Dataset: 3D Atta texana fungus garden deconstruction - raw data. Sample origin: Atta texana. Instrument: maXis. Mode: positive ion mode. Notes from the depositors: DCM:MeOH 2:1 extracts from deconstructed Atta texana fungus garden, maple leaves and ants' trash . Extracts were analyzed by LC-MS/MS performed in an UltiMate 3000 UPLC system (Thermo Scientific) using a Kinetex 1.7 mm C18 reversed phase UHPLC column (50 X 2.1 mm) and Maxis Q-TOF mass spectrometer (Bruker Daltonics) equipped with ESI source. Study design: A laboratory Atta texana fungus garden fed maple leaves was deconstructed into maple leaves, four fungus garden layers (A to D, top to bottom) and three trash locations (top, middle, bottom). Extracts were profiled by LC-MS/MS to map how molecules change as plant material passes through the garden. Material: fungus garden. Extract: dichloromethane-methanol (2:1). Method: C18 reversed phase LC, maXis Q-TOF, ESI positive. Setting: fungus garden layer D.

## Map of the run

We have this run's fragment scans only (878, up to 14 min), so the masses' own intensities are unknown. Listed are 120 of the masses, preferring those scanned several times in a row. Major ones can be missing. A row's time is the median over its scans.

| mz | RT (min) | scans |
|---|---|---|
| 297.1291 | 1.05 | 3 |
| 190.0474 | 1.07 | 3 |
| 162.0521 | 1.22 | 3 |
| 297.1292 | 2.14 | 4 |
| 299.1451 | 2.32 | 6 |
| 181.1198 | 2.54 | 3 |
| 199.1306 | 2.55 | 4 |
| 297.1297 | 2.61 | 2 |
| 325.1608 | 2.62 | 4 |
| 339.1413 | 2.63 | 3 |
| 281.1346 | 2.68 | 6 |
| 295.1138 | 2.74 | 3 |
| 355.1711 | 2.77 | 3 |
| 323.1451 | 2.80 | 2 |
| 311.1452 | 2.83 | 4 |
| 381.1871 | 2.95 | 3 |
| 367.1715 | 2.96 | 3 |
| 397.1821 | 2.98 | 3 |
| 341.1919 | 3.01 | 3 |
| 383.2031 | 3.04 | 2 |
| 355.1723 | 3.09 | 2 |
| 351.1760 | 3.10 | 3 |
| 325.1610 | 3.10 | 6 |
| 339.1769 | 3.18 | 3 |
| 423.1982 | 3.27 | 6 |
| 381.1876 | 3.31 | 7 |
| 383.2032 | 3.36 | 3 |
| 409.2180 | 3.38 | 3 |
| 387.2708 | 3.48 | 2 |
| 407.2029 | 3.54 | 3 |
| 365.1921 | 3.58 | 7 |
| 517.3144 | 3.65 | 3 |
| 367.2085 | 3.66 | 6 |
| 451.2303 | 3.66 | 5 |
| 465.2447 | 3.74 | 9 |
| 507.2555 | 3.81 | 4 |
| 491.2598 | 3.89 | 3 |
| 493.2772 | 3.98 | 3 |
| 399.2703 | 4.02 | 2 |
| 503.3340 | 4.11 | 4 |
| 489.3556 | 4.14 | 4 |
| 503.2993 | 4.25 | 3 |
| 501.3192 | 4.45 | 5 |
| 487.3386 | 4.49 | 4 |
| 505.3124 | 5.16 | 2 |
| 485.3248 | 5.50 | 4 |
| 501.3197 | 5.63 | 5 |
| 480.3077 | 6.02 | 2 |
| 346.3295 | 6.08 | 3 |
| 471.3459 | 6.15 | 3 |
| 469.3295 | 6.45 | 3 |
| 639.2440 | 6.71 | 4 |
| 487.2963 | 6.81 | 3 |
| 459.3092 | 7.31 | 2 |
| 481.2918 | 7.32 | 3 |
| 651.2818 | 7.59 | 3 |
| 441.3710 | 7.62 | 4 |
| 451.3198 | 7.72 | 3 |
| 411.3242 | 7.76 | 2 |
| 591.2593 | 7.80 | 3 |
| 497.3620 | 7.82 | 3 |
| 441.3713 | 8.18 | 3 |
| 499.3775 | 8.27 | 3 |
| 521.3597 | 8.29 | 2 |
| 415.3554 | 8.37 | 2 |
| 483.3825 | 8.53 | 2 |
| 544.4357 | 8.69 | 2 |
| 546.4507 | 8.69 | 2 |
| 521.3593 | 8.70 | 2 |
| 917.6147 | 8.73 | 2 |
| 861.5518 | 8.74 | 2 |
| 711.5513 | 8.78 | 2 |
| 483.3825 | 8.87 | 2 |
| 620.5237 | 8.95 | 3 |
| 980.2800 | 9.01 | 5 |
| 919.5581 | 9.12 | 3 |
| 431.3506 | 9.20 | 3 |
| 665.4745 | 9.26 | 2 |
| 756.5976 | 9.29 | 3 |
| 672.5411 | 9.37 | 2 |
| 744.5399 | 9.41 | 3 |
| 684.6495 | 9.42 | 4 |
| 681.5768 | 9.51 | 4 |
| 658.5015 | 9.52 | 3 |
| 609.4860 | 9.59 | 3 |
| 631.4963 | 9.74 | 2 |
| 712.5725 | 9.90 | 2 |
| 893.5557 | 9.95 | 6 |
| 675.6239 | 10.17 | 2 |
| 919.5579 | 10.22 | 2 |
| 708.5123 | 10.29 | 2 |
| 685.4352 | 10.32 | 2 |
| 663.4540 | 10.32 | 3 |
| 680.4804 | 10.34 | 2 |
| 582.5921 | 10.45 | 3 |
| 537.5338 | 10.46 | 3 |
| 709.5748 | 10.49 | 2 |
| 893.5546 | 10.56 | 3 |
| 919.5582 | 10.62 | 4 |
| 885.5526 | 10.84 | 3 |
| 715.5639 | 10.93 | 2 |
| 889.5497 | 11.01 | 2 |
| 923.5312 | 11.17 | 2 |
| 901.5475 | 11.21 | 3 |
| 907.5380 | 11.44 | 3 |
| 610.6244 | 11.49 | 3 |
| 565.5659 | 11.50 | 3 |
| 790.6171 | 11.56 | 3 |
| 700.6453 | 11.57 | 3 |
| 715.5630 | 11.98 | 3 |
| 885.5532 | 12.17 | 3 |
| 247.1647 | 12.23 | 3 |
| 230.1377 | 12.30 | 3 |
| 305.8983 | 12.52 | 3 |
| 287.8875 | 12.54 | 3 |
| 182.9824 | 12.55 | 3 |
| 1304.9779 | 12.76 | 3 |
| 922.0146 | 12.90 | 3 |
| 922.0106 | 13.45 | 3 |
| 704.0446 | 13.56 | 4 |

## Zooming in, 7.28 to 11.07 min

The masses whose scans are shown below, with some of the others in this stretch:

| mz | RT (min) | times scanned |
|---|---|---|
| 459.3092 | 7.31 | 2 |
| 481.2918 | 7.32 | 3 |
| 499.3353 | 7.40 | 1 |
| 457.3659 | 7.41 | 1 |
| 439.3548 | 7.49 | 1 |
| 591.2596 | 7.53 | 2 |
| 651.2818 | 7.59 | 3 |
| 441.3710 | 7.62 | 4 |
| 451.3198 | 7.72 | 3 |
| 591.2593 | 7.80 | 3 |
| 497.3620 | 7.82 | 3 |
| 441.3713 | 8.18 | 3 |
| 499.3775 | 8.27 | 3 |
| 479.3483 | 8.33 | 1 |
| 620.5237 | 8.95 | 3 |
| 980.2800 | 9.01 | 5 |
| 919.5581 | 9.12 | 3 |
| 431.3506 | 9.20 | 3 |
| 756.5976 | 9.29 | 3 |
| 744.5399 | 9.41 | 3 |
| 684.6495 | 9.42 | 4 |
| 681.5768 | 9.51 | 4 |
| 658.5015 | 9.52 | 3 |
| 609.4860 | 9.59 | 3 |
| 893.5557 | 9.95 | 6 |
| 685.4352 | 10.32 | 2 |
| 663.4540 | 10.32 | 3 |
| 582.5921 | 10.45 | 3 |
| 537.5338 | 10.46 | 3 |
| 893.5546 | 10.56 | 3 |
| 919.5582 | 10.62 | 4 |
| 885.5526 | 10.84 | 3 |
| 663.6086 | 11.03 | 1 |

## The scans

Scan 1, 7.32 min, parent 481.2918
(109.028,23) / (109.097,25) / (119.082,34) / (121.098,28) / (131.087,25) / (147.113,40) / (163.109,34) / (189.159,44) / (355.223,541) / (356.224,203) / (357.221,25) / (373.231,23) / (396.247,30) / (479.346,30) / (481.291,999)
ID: Ion C28H42NaO5+, likely [M+Na]+ of C28H42O5; structure open. This scan alone may not settle the call. Confidence 0.78.
Structure candidates for C28H42O5 [M+Na]+, most likely first: Chaxine B, CC(C)C(C)C=CC(C)C1CCC2C(=CC(=O)OC3(C)CCC(O)CC3=O)C(=O)CCC21C: 0.30 | CC(C)C(C)C=CC(C)C1CCC2C(=CC(=O)OC3CCC(C)(O)C(=O)C3)C(=O)CCC21C: 0.03 | something else: 0.67
Fragment ions: 481.291: precursor | 357.221: C26H29O+ | 355.223: C21H32NaO3+ | 163.109: C9H16NaO+ | 109.028: C6H5O2+

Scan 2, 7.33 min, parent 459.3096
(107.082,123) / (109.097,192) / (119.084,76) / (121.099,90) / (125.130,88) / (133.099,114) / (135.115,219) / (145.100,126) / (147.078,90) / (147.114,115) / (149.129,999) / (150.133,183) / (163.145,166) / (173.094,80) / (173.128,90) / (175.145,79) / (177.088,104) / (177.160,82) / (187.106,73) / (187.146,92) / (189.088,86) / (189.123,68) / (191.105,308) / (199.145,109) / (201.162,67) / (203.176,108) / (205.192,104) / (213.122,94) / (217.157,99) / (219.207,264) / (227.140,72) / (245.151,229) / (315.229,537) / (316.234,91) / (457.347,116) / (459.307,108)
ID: Comes out with scan 1, and the two masses fit one molecule, C28H42O5, as [M+Na]+ there and [M+H]+ here. That would make the ion C28H43O5+.

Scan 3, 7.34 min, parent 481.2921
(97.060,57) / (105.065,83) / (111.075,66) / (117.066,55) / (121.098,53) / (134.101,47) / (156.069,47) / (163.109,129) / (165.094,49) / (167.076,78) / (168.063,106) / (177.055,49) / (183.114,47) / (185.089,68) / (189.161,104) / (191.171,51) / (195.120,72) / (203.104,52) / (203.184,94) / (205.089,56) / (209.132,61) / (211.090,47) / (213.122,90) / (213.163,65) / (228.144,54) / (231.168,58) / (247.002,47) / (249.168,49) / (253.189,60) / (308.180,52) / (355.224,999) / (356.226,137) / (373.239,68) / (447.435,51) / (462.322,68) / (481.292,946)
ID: Ion C28H42NaO5+, likely [M+Na]+ of C28H42O5; structure open. Confidence 0.78. Class: Prenol lipids. This scan alone may not settle the call.
Structure candidates for C28H42O5 [M+Na]+, most likely first: Chaxine B, CC(C)C(C)C=CC(C)C1CCC2C(=CC(=O)OC3(C)CCC(O)CC3=O)C(=O)CCC21C: 0.29 | CC(C)C(C)C=CC(C)C1CCC2C(=CC(=O)OC3CCC(C)(O)C(=O)C3)C(=O)CCC21C: 0.04 | something else: 0.67
Fragment ions: 481.292: precursor | 355.224: C21H32NaO3+ | 213.163: C16H21+ | 209.132: C16H17+ | 203.104: C11H16NaO2+ | 177.055: C10H9O3+ | 163.109: C9H16NaO+

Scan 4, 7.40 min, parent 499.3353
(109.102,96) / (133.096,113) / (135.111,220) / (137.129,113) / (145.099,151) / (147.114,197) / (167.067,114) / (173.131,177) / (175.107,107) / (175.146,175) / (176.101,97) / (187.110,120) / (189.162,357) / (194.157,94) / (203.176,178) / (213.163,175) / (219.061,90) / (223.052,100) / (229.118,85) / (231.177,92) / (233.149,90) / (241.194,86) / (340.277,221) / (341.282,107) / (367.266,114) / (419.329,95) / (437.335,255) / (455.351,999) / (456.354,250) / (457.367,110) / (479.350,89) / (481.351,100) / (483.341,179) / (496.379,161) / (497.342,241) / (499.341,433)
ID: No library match. No formula scored well. Fragments with one fitting formula: 133.096 C5H13N2O2+, 109.102 C8H13+.

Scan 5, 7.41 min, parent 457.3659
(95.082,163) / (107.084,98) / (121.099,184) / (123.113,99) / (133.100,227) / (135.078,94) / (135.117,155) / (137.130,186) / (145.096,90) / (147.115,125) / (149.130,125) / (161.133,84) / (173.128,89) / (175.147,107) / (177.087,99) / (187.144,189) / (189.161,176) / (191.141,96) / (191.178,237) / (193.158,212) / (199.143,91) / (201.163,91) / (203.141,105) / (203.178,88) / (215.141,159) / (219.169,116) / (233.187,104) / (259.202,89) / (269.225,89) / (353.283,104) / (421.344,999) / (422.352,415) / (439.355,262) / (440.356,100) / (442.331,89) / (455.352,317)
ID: Ion formula C30H49O3+; adduct and structure open. This scan alone may not settle the call.

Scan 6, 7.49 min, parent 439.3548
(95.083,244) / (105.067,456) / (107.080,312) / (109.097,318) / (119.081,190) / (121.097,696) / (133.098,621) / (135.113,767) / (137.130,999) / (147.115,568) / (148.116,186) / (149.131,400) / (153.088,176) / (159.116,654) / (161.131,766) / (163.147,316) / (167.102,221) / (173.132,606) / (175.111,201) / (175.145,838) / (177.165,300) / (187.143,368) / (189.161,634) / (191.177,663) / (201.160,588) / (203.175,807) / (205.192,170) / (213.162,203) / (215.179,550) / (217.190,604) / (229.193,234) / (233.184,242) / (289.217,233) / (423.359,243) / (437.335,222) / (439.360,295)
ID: Ion formula C30H47O2+; adduct and structure open. This scan alone may not settle the call. Some main peaks are unassigned, so the spectrum may be mixed.

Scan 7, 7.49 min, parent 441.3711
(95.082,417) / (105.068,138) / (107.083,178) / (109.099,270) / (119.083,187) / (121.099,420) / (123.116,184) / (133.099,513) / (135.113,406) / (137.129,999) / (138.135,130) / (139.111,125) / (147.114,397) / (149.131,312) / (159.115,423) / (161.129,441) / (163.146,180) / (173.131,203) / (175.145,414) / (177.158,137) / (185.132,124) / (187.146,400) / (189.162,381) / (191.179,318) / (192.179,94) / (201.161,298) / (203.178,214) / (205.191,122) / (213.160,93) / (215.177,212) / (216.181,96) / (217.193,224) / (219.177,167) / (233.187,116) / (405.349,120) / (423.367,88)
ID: Ion formula C30H49O2+; adduct and structure open. This scan alone may not settle the call. Some main peaks are unassigned, so the spectrum may be mixed.

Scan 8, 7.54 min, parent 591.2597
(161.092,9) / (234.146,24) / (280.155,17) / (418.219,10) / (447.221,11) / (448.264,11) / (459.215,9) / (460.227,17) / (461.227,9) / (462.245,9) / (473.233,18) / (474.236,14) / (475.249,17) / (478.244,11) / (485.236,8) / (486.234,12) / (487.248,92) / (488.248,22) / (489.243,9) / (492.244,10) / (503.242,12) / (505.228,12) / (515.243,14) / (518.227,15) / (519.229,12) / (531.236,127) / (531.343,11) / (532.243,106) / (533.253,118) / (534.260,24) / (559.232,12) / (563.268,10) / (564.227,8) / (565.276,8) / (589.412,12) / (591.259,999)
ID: Best ion formula, uncertain: C35H35N4O5+. This ion alone may not settle the call. Confidence 0.62.
Fragment ions: 591.259: precursor | 559.232: C34H31N4O4+ (CH4O lost) | 534.260: C33H34N4O3+• | 533.253: C33H33N4O3+ (C2H2O2 lost) | 531.236: C33H31N4O3+ (C2H4O2 lost) | 519.229: C33H31N2O4+ (C2H4N2O lost) | 515.243: C33H31N4O2+ (C2H4O3 lost) | 503.242: C32H31N4O2+ (C3H4O3 lost) | 488.248: C33H32N2O2+• | 462.245: C32H32NO2+ | 460.227: C32H30NO2+ | 448.264: C32H34NO+ | 280.155: C15H22NO4+ | 161.092: C6H13N2O3+

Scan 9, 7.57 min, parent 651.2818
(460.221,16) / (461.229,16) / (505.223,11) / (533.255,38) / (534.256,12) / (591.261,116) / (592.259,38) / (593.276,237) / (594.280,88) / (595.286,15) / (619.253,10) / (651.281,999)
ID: Best ion formula, uncertain: C37H39N4O7+. This scan alone may not settle the call. Confidence 0.73.
Fragment ions: 651.281: precursor | 619.253: C36H35N4O6+ (CH4O lost) | 593.276: C35H37N4O5+ (C2H2O2 lost) | 592.259: C36H36N2O6+• | 591.261: C35H35N4O5+ (C2H4O2 lost) | 505.223: C31H29N4O3+ | 460.221: C27H30N3O4+

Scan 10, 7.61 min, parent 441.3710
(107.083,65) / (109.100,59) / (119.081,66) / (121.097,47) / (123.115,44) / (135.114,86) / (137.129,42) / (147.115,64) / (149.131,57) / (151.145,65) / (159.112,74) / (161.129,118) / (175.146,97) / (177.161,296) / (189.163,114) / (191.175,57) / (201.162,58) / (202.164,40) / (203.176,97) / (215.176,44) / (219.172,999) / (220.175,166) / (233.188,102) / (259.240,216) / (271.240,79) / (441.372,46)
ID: Ion formula C30H49O2+; adduct and structure open. This scan alone may not settle the call. Some main peaks are unassigned, so the spectrum may be mixed.

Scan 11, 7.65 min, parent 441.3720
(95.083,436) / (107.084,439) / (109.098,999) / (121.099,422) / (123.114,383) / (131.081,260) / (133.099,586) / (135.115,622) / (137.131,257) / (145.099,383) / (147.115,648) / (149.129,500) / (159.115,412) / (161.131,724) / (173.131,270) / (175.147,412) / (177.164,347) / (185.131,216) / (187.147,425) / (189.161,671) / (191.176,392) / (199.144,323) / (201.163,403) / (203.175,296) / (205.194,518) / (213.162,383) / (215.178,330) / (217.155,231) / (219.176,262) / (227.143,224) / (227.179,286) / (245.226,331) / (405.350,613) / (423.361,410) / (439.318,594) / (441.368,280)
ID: Ion formula C30H49O2+; adduct and structure open. This scan alone may not settle the call. Some main peaks are unassigned, so the spectrum may be mixed.

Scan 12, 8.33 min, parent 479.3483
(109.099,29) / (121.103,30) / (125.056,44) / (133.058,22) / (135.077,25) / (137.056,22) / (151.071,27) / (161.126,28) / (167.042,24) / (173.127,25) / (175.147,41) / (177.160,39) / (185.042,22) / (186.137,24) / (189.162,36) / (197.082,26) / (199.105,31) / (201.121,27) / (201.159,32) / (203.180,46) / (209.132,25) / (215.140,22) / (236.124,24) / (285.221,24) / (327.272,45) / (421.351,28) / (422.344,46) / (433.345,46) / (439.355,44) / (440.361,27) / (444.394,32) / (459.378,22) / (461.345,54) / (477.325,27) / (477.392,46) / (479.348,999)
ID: Best ion formula, uncertain: C30H48NaO3+.

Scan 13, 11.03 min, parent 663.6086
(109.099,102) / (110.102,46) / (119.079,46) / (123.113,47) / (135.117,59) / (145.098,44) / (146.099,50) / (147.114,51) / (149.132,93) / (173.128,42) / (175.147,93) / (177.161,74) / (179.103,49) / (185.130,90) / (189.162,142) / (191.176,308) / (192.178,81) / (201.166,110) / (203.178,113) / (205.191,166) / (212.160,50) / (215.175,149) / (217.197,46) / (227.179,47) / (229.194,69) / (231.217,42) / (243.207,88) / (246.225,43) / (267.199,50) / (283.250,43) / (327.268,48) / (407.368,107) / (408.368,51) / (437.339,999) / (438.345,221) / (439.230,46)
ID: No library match. No formula scored well. Fragments with one fitting formula: 149.132 C11H17+, 135.117 C10H15+.

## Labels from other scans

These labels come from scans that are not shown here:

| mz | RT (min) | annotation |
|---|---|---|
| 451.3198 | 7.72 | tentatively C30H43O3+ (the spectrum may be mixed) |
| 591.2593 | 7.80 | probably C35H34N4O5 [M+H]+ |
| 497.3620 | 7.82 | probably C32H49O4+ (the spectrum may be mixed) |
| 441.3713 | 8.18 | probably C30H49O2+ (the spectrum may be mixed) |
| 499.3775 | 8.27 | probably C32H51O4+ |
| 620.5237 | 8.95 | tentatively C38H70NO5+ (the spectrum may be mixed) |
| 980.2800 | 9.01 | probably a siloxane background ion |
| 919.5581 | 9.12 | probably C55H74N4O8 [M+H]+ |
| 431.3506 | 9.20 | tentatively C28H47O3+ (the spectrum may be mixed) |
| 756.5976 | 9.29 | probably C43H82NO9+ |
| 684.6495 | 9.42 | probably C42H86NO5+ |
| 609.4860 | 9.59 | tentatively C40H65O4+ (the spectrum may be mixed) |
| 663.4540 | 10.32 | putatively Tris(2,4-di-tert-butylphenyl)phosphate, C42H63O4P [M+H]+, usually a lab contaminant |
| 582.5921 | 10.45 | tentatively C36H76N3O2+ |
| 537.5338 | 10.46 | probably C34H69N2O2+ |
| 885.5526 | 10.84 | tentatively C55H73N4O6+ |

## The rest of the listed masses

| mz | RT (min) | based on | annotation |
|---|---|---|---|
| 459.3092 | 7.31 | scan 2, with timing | probably [M+H]+ of the molecule that gives 481.2918 (C28H42O5) |
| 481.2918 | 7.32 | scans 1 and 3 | probably C28H42O5 [M+Na]+ |
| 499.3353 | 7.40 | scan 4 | unknown |
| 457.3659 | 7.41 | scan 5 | probably C30H49O3+ |
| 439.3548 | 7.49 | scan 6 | probably C30H47O2+ (the spectrum may be mixed) |
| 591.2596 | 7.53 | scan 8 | tentatively C35H35N4O5+ |
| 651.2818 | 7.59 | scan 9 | tentatively C37H39N4O7+ |
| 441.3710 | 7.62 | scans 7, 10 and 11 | probably C30H49O2+ (the spectrum may be mixed) |
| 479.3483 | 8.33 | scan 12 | tentatively C30H48NaO3+ |
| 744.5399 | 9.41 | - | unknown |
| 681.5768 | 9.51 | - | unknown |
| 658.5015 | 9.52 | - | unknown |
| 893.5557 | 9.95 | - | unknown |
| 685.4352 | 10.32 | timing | probably [M+Na]+ of the molecule that gives 663.4540 (putatively Tris(2,4-di-tert-butylphenyl)phosphate), usually a lab contaminant |
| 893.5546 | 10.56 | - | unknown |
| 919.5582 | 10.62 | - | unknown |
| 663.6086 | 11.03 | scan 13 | unknown |

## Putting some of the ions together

- At 7.32 min, 2 masses probably come from one molecule, C28H42O5: 481.2918 [M+Na]+ and 459.3092 [M+H]+.
- At 10.32 min, 2 masses probably come from one molecule, putatively Tris(2,4-di-tert-butylphenyl)phosphate (C42H63O4P), usually a lab contaminant: 663.4540 [M+H]+ and 685.4352 [M+Na]+.